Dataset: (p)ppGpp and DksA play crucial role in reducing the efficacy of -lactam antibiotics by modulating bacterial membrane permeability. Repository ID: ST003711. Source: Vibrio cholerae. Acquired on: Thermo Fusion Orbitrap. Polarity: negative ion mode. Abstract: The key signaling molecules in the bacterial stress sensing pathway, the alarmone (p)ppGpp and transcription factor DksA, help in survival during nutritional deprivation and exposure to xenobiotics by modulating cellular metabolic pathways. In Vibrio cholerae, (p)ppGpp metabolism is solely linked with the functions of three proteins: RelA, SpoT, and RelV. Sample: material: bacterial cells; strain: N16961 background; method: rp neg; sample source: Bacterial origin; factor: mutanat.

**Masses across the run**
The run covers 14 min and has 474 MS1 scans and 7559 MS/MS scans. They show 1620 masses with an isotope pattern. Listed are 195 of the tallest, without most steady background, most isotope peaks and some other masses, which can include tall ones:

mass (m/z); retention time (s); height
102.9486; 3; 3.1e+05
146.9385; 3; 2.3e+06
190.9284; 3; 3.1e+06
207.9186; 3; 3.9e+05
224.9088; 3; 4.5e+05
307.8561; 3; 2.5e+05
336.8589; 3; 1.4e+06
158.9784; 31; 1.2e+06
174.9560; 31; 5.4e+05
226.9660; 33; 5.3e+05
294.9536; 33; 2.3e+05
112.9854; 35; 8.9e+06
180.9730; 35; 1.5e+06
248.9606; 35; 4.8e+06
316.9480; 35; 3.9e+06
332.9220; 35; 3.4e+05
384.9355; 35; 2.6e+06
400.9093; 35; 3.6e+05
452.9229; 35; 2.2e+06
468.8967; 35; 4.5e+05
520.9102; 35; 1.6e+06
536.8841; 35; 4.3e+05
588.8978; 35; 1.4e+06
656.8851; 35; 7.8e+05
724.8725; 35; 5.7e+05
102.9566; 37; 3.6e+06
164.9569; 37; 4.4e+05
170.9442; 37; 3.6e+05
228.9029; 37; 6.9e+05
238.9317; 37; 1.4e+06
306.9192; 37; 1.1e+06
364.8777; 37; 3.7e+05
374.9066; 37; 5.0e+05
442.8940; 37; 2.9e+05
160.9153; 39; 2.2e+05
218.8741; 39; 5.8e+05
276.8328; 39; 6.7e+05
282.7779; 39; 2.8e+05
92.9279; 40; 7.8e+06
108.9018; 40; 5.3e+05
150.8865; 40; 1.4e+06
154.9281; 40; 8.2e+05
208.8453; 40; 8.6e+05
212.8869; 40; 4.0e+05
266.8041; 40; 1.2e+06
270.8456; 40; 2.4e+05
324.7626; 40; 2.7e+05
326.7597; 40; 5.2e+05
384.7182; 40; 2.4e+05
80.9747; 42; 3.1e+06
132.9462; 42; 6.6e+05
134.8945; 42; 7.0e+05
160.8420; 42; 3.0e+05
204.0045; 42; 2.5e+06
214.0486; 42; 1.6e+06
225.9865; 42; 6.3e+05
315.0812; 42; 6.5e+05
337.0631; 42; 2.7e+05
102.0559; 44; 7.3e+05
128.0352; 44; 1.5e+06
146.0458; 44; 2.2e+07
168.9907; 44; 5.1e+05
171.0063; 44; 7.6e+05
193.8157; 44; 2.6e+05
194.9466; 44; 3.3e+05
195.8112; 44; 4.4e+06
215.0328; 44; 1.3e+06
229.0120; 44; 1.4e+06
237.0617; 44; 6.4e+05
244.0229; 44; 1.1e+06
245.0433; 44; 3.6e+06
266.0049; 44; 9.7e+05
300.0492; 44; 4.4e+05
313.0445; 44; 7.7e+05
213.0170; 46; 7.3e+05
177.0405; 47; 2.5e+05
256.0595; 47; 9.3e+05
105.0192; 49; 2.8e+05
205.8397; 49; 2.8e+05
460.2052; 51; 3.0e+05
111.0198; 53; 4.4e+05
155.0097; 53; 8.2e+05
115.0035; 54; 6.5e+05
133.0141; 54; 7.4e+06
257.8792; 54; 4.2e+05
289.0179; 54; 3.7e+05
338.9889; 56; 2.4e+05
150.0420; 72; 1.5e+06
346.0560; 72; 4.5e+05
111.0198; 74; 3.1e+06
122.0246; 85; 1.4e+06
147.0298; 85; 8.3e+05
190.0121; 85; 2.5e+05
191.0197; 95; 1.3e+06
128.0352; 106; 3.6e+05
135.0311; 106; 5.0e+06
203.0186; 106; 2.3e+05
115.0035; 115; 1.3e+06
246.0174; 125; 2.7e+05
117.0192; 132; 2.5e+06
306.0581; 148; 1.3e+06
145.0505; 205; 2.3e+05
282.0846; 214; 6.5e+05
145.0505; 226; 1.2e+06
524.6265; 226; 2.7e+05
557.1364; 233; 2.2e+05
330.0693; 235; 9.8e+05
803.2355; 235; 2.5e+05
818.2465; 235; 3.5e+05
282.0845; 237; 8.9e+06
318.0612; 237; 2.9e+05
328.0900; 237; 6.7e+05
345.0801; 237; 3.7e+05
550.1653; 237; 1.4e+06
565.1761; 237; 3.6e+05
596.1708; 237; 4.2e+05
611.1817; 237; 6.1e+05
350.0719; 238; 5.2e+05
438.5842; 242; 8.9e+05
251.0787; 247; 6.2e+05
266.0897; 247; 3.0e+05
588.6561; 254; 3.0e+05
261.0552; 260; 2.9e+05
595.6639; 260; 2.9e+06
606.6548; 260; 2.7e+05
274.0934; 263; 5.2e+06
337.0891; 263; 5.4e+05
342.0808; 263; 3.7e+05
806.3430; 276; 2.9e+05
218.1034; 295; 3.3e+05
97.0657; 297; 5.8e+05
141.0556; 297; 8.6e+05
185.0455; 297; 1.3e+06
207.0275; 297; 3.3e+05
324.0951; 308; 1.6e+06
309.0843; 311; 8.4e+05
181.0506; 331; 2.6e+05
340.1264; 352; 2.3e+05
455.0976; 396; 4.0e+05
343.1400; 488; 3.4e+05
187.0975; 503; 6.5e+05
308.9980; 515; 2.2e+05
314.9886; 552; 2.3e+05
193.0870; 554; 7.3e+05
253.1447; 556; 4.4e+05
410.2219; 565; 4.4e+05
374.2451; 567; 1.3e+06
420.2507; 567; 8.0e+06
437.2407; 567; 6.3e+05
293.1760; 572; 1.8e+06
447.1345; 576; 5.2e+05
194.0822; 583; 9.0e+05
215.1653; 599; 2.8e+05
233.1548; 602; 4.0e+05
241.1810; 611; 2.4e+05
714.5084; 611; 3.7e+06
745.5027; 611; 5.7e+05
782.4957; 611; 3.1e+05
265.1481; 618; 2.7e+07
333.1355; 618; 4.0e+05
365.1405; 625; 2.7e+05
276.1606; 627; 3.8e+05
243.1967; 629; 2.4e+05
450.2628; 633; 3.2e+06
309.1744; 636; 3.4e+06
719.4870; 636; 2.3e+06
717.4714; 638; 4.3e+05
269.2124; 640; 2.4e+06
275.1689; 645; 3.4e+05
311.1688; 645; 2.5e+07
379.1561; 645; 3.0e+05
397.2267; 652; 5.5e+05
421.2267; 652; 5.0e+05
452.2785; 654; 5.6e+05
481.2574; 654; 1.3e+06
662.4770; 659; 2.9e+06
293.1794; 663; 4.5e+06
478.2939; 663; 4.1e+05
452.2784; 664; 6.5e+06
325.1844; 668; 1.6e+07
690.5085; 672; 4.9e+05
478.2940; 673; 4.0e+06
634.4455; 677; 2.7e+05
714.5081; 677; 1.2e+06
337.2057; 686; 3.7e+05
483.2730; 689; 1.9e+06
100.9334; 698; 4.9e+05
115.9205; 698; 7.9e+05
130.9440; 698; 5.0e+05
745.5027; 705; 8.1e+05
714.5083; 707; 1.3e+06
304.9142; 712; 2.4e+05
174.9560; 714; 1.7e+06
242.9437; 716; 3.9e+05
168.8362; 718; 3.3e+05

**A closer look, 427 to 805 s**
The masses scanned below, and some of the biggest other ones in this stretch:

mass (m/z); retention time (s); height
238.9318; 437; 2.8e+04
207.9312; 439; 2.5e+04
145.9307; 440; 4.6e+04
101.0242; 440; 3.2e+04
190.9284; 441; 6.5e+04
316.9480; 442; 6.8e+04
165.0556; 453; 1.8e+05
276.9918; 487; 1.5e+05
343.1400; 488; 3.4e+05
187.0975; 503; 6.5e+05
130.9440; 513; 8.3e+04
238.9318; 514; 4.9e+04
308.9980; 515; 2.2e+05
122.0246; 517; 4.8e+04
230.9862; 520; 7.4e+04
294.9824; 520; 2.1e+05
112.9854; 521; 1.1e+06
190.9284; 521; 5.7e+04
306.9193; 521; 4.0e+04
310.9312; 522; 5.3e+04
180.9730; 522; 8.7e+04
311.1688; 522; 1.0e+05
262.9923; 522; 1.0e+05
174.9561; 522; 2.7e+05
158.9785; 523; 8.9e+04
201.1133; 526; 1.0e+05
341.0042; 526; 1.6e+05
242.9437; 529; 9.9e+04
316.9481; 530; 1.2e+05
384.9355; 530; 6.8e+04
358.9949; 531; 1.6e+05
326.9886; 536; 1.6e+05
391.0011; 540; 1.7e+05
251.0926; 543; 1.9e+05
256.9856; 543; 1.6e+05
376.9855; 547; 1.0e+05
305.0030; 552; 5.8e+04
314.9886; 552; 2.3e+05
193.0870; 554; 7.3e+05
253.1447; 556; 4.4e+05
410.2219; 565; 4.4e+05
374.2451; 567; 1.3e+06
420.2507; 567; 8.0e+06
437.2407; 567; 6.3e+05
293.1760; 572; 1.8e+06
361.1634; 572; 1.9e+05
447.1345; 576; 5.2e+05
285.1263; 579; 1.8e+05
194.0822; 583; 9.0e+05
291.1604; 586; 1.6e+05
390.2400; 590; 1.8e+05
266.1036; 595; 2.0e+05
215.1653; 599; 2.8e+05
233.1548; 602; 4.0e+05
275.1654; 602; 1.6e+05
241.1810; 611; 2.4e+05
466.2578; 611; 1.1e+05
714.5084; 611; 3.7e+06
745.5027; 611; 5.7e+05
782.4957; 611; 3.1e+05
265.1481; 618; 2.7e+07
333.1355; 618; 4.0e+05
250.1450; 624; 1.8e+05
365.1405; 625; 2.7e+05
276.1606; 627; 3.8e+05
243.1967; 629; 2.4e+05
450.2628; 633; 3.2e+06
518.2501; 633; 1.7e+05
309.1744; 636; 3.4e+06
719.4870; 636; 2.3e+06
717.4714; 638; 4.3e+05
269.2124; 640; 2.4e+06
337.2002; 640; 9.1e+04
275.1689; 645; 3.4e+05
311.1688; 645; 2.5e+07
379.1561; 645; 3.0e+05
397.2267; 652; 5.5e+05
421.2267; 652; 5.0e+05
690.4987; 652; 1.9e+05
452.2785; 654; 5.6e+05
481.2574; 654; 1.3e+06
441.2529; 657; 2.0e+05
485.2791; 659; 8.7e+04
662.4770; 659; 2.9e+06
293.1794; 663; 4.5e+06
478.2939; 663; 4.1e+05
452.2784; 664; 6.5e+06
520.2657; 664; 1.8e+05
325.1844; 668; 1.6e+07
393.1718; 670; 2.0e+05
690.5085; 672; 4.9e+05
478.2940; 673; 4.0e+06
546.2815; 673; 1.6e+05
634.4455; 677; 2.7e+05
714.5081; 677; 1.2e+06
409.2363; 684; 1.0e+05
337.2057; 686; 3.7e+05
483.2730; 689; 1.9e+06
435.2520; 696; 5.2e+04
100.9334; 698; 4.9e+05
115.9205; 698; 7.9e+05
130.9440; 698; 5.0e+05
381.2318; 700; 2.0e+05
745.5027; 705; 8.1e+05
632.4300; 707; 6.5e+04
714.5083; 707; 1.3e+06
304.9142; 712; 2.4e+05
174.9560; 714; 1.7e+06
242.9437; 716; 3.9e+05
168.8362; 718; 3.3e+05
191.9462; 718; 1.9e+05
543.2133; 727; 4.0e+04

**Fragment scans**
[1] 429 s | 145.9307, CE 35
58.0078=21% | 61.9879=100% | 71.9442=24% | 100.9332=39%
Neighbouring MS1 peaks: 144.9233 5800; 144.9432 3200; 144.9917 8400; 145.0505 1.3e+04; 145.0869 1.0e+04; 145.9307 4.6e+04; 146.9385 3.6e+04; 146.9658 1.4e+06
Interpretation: Reads as inorganic or metal-containing ion. (p = 0.65)

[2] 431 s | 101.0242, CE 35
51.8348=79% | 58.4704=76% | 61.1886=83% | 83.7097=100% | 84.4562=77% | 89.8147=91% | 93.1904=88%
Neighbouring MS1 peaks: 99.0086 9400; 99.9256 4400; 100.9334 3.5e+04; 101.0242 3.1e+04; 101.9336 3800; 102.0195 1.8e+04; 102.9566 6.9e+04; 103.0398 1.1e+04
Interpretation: The ion is C4H5O3-. This scan alone may not settle the call. Some main peaks are unassigned, so the spectrum may be mixed. The spectrum may be mixed.

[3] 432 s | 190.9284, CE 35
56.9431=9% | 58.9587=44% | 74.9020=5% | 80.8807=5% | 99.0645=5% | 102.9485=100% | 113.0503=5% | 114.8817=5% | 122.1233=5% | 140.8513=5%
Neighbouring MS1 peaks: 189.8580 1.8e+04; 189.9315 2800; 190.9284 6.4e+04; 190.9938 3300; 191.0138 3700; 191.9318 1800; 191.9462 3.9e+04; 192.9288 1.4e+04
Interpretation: Reads as inorganic or metal-containing ion. (p = 0.80)

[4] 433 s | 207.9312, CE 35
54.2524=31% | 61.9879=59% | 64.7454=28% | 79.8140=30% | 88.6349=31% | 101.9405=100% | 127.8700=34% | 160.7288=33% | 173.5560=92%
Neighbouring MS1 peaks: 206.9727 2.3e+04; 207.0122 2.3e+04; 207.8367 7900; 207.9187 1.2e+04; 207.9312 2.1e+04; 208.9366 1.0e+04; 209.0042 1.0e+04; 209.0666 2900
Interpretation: Reads as inorganic or metal-containing ion. This scan alone may not settle the call. (p = 0.78) The spectrum may be mixed.

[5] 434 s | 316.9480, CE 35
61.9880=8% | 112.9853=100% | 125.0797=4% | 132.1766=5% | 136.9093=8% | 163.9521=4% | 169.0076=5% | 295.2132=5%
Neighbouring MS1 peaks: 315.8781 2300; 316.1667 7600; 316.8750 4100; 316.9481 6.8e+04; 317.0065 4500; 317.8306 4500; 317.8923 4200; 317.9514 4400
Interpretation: Reads as inorganic or metal-containing ion. (p = 0.80)

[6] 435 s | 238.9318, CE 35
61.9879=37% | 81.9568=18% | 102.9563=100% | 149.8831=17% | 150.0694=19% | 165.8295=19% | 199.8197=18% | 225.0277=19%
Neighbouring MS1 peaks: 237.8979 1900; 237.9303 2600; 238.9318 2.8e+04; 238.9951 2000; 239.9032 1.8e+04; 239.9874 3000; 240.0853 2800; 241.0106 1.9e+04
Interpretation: Reads as inorganic or metal-containing ion. (p = 0.65)

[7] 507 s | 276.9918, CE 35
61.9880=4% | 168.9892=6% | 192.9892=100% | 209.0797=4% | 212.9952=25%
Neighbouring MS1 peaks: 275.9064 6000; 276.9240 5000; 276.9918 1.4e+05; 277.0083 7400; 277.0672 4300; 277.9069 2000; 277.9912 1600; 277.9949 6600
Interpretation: The ion is C6H4F6NaO4-. Another ion of the same compound would help confirm this. (p = 0.96).
Annotated peaks: m/z 168.9892 C3H2F4NaO2-; m/z 192.9892 C5H2F4NaO2- loss of CH2F2O2; m/z 212.9952 C5H3F5NaO2- loss of CHFO2

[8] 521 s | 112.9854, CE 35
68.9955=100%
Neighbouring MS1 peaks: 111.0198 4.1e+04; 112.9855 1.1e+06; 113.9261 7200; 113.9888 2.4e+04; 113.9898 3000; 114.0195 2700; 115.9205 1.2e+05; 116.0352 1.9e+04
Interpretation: [M-H]- of C2HF3O2, probably Trifluoroacetic acid, O=C(O)C(F)(F)F. (p = 0.81). Likely class: Carboxylic acids and derivatives.
Structure candidates for C2HF3O2 [M-H]-, most likely first: Trifluoroacetic acid, O=C(O)C(F)(F)F (0.81); none of these (0.19)
Annotated peaks: m/z 68.9955 CF3- loss of CO2

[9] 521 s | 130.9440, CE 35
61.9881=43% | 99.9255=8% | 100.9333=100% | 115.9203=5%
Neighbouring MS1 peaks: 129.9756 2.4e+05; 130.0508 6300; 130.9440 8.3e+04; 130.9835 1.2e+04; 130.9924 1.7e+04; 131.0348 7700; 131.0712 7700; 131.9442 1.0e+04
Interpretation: Reads as inorganic or metal-containing ion. (p = 0.80)

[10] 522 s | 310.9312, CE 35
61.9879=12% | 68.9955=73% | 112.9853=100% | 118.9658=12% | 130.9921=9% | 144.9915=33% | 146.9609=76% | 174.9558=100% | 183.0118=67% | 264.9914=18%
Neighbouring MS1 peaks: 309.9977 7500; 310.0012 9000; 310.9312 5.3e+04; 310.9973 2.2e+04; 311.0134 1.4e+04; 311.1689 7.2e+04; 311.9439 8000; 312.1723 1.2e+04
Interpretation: Reads as inorganic or metal-containing ion. This scan alone may not settle the call. (p = 0.78) The spectrum may be mixed.

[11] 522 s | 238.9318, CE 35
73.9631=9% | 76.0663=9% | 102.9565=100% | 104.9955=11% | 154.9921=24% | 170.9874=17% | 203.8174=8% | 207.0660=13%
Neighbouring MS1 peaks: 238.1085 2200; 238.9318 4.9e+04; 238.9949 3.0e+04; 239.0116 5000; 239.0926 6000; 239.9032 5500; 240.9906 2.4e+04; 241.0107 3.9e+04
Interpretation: Probably not a sample metabolite as such: salt cluster ion, C3H3O6ClNa3-. This scan alone may not settle the call. (p = 0.93)

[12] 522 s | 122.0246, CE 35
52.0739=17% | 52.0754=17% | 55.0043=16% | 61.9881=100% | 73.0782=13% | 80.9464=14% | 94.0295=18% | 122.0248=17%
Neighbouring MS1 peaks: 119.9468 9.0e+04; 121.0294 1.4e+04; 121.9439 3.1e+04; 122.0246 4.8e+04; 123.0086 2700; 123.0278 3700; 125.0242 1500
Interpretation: Tentative composition C6H4NO2-. This scan alone may not settle the call. Some main peaks are unassigned, so the spectrum may be mixed.

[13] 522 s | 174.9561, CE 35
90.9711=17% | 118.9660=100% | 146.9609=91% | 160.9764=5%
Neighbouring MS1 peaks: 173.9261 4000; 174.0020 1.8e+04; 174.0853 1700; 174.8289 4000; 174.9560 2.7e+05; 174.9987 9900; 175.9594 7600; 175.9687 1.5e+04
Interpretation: Probably not a sample metabolite as such: calcium adduct ion, CaC3H3O6-. (p = 0.89)

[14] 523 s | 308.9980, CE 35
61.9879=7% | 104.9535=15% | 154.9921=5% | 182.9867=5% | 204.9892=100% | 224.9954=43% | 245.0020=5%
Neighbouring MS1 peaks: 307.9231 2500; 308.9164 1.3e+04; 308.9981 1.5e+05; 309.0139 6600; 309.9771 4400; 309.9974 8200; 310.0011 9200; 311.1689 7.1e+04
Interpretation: Tentative composition C7H5F7NaO4-. Another ion of the same compound would help confirm this. (p = 0.87).
Annotated peaks: m/z 182.9867 C6F5O-; m/z 224.9954 C6H3F5NaO2- loss of CH2F2O2; m/z 245.0020 C6H4F6NaO2- loss of CHFO2

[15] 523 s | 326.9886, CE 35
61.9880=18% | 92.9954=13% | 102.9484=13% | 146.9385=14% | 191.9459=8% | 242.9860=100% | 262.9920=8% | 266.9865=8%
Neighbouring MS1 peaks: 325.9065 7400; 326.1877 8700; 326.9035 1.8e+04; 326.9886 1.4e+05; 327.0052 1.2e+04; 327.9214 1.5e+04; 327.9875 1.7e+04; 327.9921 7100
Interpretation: Reads as inorganic or metal-containing ion. (p = 0.80)

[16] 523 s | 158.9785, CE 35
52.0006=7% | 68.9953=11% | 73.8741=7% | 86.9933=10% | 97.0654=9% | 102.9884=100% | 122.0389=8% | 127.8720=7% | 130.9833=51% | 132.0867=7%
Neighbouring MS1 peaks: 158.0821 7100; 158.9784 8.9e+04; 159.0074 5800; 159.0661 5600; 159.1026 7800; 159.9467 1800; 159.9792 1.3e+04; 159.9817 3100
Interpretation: Probably not a sample metabolite as such: magnesium adduct ion, MgC3H3O6-. This scan alone may not settle the call. (p = 0.84)

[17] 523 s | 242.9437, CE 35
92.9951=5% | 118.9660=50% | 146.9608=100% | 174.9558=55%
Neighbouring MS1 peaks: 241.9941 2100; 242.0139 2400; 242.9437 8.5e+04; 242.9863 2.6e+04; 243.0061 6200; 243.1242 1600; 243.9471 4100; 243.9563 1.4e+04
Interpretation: Reads as inorganic or metal-containing ion. This scan alone may not settle the call. (p = 0.78)

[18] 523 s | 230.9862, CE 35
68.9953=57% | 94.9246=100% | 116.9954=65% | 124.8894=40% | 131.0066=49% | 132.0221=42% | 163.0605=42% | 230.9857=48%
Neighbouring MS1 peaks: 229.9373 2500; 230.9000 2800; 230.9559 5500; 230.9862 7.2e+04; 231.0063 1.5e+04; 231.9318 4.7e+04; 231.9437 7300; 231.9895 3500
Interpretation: Reads as inorganic or metal-containing ion. This scan alone may not settle the call. (p = 0.78)

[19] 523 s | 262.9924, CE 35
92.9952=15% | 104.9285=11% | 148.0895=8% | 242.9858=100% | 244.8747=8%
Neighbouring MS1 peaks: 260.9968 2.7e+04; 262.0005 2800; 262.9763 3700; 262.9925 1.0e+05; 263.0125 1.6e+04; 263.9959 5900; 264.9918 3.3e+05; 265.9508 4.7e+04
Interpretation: [M+Na-2H]- of C6H5F7O2; best candidate, uncertain: 3-3-FTCA, O=C(O)CCC(F)(F)C(F)(F)C(F)(F)F. Another ion of the same compound would help confirm this. (p = 0.58).
Annotated peaks: m/z 242.9858 C6H2F6NaO2- loss of HF

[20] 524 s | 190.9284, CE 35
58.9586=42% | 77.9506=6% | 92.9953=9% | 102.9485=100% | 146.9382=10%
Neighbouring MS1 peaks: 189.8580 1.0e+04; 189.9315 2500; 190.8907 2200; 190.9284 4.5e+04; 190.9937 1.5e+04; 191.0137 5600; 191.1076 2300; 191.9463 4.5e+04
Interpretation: Reads as inorganic or metal-containing ion. This scan alone may not settle the call. (p = 0.78)

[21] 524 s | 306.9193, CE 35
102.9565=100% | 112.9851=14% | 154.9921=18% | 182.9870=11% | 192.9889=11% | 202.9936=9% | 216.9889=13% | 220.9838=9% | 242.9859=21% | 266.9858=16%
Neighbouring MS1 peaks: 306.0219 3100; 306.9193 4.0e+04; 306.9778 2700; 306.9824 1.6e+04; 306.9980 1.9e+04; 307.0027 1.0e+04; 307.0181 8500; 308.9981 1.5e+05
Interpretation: Reads as inorganic or metal-containing ion. (p = 0.80) The spectrum may be mixed.

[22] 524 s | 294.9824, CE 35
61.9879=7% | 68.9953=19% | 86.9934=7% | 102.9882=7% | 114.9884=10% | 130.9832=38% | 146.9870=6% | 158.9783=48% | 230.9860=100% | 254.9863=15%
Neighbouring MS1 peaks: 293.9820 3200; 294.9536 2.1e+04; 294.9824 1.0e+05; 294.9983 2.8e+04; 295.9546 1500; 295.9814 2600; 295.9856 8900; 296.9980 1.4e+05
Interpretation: Reads as inorganic or metal-containing ion. (p = 0.80)

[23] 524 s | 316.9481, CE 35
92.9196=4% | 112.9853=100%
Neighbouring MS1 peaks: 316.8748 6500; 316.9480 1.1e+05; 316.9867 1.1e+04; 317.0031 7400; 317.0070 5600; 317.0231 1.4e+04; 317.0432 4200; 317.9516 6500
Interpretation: Reads as inorganic or metal-containing ion. (p = 0.80)

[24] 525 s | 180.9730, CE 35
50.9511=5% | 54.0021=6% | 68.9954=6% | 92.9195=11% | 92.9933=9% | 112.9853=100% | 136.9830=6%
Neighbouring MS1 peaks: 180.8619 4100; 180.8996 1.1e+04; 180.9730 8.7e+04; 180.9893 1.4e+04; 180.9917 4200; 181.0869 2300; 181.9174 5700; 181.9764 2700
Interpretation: [M-H+HCOONa]- of C2HF3O2, probably Trifluoroacetic acid, O=C(O)C(F)(F)F. Another ion of the same compound would help confirm this. (p = 0.73).
Annotated peaks: m/z 68.9954 CF3-; m/z 112.9853 C2F3O2- loss of CHNaO2; m/z 136.9830 C2HF3NaO2- loss of CO2

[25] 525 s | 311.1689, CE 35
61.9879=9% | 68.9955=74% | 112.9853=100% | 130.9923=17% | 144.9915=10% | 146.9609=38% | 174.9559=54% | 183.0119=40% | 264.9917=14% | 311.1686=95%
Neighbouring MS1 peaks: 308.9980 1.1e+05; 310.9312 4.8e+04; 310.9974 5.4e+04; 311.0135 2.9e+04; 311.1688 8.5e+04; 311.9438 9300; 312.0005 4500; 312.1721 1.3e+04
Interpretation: The ion is C17H27O3S-. This scan alone may not settle the call. Some main peaks are unassigned, so the spectrum may be mixed. The spectrum may be mixed.

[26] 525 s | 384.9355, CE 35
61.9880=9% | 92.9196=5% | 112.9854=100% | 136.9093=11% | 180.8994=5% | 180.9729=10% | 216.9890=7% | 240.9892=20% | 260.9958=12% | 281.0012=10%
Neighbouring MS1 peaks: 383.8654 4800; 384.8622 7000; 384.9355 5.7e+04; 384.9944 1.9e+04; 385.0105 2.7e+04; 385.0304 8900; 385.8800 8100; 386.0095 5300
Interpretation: Reads as inorganic or metal-containing ion. This scan alone may not settle the call. (p = 0.78) The spectrum may be mixed.

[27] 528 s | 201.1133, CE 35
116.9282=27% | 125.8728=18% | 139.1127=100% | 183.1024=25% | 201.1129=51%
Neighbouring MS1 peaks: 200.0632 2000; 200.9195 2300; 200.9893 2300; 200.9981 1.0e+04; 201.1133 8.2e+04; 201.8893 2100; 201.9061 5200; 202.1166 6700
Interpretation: Likely formula C10H18O4 ([M-H]-, ion C10H17O4-). (p = 0.99). Likely class: Fatty Acyls.
Annotated peaks: m/z 139.1127 C9H15O- loss of CH2O3; m/z 183.1024 C10H15O3- loss of H2O; m/z 201.1129 C10H17O4- precursor

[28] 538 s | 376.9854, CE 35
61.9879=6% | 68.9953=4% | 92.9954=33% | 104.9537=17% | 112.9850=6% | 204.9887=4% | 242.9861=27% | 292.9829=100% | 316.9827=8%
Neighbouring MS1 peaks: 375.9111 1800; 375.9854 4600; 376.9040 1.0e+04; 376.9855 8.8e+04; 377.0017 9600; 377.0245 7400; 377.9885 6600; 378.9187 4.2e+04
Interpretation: Reads as inorganic or metal-containing ion. (p = 0.80)

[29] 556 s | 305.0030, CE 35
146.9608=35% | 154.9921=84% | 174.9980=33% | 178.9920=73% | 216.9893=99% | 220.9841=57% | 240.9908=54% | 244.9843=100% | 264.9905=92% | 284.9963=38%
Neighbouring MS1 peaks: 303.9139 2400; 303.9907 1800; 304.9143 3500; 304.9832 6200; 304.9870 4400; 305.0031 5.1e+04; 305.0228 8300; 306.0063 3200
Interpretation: Mass differences fit HF to 284.9963.

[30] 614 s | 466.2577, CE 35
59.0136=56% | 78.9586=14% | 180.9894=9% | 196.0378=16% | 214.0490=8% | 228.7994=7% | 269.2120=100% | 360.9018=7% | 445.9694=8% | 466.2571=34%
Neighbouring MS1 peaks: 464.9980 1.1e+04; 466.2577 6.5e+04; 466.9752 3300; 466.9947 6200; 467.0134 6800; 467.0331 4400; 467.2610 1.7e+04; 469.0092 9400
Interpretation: The ion is C21H41NO8P-. (p = 0.98). Likely class: Glycerophospholipids.
Annotated peaks: m/z 59.0136 C2H3O2-; m/z 78.9586 O3P-; m/z 196.0378 C5H11NO5P-; m/z 214.0490 C5H13NO6P-; m/z 269.2120 C16H29O3-; m/z 466.2571 C21H41NO8P- precursor

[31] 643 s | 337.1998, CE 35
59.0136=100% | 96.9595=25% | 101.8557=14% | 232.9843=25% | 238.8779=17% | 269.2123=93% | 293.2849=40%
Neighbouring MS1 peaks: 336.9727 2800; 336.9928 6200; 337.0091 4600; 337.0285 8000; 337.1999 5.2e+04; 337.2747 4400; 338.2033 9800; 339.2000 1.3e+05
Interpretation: The ion is C17H30NaO5-. Another ion of the same compound would help confirm this. (p = 0.93).
Annotated peaks: m/z 59.0136 C2H3O2-; m/z 269.2123 C16H29O3- loss of CHNaO2

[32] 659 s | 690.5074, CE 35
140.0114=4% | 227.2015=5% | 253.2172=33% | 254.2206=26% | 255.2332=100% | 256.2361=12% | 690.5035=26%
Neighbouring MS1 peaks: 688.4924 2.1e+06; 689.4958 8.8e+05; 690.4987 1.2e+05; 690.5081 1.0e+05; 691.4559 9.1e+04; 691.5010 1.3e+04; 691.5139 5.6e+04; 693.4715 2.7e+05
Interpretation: Probably PE 32:0, C37H74NO8P, as [M-H]-. (p = 0.83) The spectrum may be mixed.
Annotated peaks: m/z 140.0114 C2H7NO4P-; m/z 227.2015 C14H27O2-; m/z 253.2172 C16H29O2-; m/z 255.2332 C16H31O2-; m/z 690.5035 C37H73NO8P- precursor

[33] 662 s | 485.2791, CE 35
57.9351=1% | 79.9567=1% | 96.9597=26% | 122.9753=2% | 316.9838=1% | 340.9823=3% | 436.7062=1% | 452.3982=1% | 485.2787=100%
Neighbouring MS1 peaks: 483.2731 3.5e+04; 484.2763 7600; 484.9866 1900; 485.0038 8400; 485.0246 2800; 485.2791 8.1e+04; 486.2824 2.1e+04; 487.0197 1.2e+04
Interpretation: Likely formula C22H46O9S ([M-H]-, ion C22H45O9S-). (p = 0.99). Likely class: Organic sulfuric acids and derivatives.
Structure candidates for C22H46O9S [M-H]-, most likely first: C12-alkyl-5-ethoxy-sulfate, CCCCCCCCCCCCOCCOCCOCCOCCOCCOS(=O)(=O)O (0.44); none of these (0.56)
Annotated peaks: m/z 96.9597 HO4S-; m/z 122.9753 C2H3O4S-; m/z 485.2787 C22H45O9S- precursor

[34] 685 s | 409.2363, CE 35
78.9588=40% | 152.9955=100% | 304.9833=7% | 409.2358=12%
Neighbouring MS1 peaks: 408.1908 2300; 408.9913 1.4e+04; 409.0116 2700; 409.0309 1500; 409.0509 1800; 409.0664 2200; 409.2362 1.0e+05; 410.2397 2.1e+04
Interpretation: The ion is C19H38O7P-. (p = 1.00). Likely class: Glycerophospholipids. May be an in-source fragment.
Annotated peaks: m/z 78.9588 O3P-; m/z 152.9955 C3H6O5P-; m/z 409.2358 C19H38O7P- precursor

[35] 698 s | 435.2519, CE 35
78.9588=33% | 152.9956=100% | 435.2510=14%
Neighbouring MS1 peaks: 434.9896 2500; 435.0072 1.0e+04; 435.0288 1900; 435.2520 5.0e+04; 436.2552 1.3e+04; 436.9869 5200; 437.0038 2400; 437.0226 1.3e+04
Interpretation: [M-H]- of LPA 18:1, C21H41O7P. (p = 1.00).
Annotated peaks: m/z 78.9588 O3P-; m/z 152.9956 C3H6O5P-; m/z 435.2510 C21H40O7P- precursor

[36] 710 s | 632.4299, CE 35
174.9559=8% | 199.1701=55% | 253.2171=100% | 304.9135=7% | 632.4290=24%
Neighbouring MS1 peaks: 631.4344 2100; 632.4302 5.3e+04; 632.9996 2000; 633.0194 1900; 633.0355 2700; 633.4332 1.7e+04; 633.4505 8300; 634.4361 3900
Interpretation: Level 3: PE 12:0_16:1 | C33H64NO8P | [M-H]-. Chain lengths come from the fragments; sn-positions and double-bond positions are open.
Annotated peaks: m/z 199.1701 C12H23O2-; m/z 253.2171 C16H29O2-; m/z 632.4290 C33H63NO8P- precursor

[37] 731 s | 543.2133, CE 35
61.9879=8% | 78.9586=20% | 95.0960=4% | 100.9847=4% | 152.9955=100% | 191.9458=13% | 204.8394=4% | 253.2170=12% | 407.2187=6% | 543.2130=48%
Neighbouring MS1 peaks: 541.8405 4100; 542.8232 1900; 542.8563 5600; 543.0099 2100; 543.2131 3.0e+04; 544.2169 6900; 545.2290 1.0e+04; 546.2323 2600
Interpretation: Formula candidates: C23H37N4O7P2-, score 0.31.

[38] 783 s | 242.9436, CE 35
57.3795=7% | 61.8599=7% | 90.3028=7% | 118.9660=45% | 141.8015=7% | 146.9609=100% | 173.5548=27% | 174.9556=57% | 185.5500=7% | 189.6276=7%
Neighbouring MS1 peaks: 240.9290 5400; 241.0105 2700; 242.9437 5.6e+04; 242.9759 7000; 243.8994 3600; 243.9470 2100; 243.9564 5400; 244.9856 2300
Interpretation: Reads as inorganic or metal-containing ion. This scan alone may not settle the call. (p = 0.78)

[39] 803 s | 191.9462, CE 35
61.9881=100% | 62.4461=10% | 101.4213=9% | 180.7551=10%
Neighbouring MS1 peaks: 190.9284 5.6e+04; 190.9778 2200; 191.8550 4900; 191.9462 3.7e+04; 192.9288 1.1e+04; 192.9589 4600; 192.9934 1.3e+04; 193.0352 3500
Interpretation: Reads as inorganic or metal-containing ion. This scan alone may not settle the call. (p = 0.78)

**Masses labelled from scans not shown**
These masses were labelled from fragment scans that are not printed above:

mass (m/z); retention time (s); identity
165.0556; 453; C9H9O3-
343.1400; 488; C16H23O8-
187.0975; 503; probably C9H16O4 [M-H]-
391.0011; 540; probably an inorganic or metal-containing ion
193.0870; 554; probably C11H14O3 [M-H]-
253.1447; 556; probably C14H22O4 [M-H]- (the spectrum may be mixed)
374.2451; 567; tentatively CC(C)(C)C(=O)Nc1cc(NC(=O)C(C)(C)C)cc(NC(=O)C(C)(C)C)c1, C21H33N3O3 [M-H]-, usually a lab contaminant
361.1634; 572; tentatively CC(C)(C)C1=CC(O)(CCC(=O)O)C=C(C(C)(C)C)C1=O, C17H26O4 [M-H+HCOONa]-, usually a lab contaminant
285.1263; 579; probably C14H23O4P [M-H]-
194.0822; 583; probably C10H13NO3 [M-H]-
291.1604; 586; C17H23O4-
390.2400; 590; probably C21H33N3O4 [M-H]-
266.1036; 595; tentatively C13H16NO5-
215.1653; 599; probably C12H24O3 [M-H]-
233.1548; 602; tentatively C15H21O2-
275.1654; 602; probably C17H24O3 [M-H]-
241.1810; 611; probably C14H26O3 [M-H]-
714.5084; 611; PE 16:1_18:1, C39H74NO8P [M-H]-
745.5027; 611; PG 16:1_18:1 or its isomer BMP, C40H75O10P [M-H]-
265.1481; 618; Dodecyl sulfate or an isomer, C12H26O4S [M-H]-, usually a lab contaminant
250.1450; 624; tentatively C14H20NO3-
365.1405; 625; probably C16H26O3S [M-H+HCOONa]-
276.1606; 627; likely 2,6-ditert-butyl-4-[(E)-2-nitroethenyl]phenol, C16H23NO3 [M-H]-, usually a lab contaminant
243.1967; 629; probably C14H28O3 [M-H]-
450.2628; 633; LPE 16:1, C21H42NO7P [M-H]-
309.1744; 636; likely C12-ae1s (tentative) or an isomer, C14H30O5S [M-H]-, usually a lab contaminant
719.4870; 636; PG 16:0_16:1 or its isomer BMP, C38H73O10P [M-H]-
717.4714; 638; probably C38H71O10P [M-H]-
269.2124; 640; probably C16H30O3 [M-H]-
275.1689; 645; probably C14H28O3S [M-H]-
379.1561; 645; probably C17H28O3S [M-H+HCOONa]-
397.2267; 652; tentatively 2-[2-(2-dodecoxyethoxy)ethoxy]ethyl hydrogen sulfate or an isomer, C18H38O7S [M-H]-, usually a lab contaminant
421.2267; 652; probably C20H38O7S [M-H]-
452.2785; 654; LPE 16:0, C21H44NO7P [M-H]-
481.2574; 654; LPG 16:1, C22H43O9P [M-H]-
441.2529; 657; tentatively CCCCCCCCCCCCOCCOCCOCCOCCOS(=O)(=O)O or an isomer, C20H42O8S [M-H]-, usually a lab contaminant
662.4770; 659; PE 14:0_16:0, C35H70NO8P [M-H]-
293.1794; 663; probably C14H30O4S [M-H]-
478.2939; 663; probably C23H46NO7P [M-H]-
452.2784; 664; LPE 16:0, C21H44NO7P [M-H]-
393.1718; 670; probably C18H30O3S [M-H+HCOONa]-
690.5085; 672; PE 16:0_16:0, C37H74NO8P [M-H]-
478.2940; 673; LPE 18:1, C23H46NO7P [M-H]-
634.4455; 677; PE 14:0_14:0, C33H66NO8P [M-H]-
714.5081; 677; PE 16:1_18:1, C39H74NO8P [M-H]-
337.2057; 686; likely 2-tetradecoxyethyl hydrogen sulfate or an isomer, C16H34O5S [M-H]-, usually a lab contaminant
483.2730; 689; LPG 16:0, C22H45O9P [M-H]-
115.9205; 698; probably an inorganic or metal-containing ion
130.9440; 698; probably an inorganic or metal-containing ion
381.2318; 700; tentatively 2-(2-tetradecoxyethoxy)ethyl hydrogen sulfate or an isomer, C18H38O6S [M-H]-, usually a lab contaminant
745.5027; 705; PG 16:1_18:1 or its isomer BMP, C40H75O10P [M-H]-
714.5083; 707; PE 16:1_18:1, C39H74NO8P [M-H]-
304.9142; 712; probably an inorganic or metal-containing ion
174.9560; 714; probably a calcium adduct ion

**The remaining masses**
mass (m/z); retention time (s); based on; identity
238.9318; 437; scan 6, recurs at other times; probably an inorganic or metal-containing ion (perhaps background, or a peak's tail)
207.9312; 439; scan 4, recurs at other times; probably an inorganic or metal-containing ion (perhaps background, or a peak's tail)
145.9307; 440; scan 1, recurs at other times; probably an inorganic or metal-containing ion (perhaps background, or a peak's tail)
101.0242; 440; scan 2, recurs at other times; probably C4H5O3- (the spectrum may be mixed) (perhaps background, or a peak's tail)
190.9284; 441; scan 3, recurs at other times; probably an inorganic or metal-containing ion (perhaps background, or a peak's tail)
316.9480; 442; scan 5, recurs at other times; probably an inorganic or metal-containing ion (perhaps background, or a peak's tail)
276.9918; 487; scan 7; probably C6H4F6NaO4-
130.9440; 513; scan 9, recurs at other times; probably an inorganic or metal-containing ion (perhaps background, or a peak's tail)
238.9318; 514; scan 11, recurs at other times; probably a salt cluster ion (perhaps background, or a peak's tail)
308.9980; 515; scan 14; tentatively C7H5F7NaO4-
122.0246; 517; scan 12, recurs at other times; tentatively C6H4NO2- (the spectrum may be mixed) (perhaps background, or a peak's tail)
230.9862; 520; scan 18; probably an inorganic or metal-containing ion
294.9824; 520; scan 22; probably an inorganic or metal-containing ion
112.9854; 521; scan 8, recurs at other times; likely Trifluoroacetic acid, C2HF3O2 [M-H]-, usually a lab contaminant (perhaps background, or a peak's tail)
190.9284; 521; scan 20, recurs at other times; probably an inorganic or metal-containing ion (perhaps background, or a peak's tail)
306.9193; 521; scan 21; probably an inorganic or metal-containing ion
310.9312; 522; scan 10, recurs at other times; probably an inorganic or metal-containing ion (perhaps background, or a peak's tail)
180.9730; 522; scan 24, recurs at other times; likely Trifluoroacetic acid, C2HF3O2 [M-H+HCOONa]-, usually a lab contaminant (perhaps background, or a peak's tail)
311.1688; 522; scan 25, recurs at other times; probably C17H27O3S- (the spectrum may be mixed) (perhaps background, or a peak's tail)
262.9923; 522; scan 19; tentatively 3-3-FTCA, C6H5F7O2 [M+Na-2H]-
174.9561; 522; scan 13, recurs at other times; probably a calcium adduct ion (perhaps background, or a peak's tail)
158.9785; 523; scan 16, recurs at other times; probably a magnesium adduct ion (perhaps background, or a peak's tail)
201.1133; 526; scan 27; probably C10H18O4 [M-H]-
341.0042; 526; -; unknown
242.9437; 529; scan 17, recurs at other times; probably an inorganic or metal-containing ion (perhaps background, or a peak's tail)
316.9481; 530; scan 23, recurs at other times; probably an inorganic or metal-containing ion (perhaps background, or a peak's tail)
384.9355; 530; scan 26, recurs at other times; probably an inorganic or metal-containing ion (perhaps background, or a peak's tail)
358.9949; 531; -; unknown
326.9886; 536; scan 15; probably an inorganic or metal-containing ion
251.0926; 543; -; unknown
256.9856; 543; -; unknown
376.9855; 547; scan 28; probably an inorganic or metal-containing ion
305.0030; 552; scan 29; unknown
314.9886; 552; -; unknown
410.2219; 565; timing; probably [M+Cl]- of the molecule that gives 374.2451 (C21H33N3O3), usually a lab contaminant
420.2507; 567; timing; probably [M+HCOO]- of the molecule that gives 374.2451 (C21H33N3O3), usually a lab contaminant
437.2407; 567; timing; probably [M+NO3]- of the molecule that gives 374.2451 (C21H33N3O3), usually a lab contaminant
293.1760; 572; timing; probably [M-H]- of the molecule that gives 361.1634 (tentatively CC(C)(C)C1=CC(O)(CCC(=O)O)C=C(C(C)(C)C)C1=O), usually a lab contaminant
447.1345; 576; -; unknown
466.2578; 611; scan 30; C21H41NO8P-
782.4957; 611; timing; probably [M-H+HCOONa]- of the molecule that gives 714.5084 (PE 16:1_18:1)
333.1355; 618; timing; probably [M-H+HCOONa]- of the molecule that gives 265.1481 (Dodecyl sulfate or an isomer), usually a lab contaminant
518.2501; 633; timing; probably [M-H+HCOONa]- of the molecule that gives 450.2628 (LPE 16:1)
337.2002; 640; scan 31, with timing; probably [M-H+HCOONa]- of the molecule that gives 269.2124 (C16H30O3)
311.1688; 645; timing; probably [M-H]- of the molecule that gives 379.1561 (C17H28O3S)
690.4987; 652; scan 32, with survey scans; probably an isotope peak of 688.4924, and not the ion that its scan alone suggests
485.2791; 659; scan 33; probably C22H46O9S [M-H]-
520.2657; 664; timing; probably [M-H+HCOONa]- of the molecule that gives 452.2784 (LPE 16:0)
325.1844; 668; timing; probably [M-H]- of the molecule that gives 393.1718 (C18H30O3S)
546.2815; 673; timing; probably [M-H+HCOONa]- of the molecule that gives 478.2940 (LPE 18:1)
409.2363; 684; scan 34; C19H38O7P-
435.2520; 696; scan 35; LPA 18:1, C21H41O7P [M-H]-
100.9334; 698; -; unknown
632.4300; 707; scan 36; PE 12:0_16:1, C33H64NO8P [M-H]-
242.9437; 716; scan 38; probably an inorganic or metal-containing ion
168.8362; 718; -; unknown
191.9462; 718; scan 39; probably an inorganic or metal-containing ion
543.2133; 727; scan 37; unknown

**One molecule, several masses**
- At 567 s, 4 masses probably come from one molecule, tentatively CC(C)(C)C(=O)Nc1cc(NC(=O)C(C)(C)C)cc(NC(=O)C(C)(C)C)c1 (C21H33N3O3), usually a lab contaminant: 374.2451 [M-H]-, 420.2507 [M+HCOO]-, 410.2219 [M+Cl]- and 437.2407 [M+NO3]-.
- At 572 s, 2 masses probably come from one molecule, tentatively CC(C)(C)C1=CC(O)(CCC(=O)O)C=C(C(C)(C)C)C1=O (C17H26O4), usually a lab contaminant: 361.1634 [M-H+HCOONa]- and 293.1760 [M-H]-.
- At 611 s, 2 masses probably come from one molecule, PE 16:1_18:1 (C39H74NO8P): 714.5084 [M-H]- and 782.4957 [M-H+HCOONa]-.
- At 618 s, 2 masses probably come from one molecule, Dodecyl sulfate or an isomer (C12H26O4S), usually a lab contaminant: 265.1481 [M-H]- and 333.1355 [M-H+HCOONa]-.
- At 633 s, 2 masses probably come from one molecule, LPE 16:1 (C21H42NO7P): 450.2628 [M-H]- and 518.2501 [M-H+HCOONa]-.
- At 640 s, 2 masses probably come from one molecule, C16H30O3: 269.2124 [M-H]- and 337.2002 [M-H+HCOONa]-.
- At 645 s, 2 masses probably come from one molecule, C17H28O3S: 379.1561 [M-H+HCOONa]- and 311.1688 [M-H]-.
- At 664 s, 2 masses probably come from one molecule, LPE 16:0 (C21H44NO7P): 452.2784 [M-H]- and 520.2657 [M-H+HCOONa]-.
- At 670 s, 2 masses probably come from one molecule, C18H30O3S: 393.1718 [M-H+HCOONa]- and 325.1844 [M-H]-.
- At 673 s, 2 masses probably come from one molecule, LPE 18:1 (C23H46NO7P): 478.2940 [M-H]- and 546.2815 [M-H+HCOONa]-.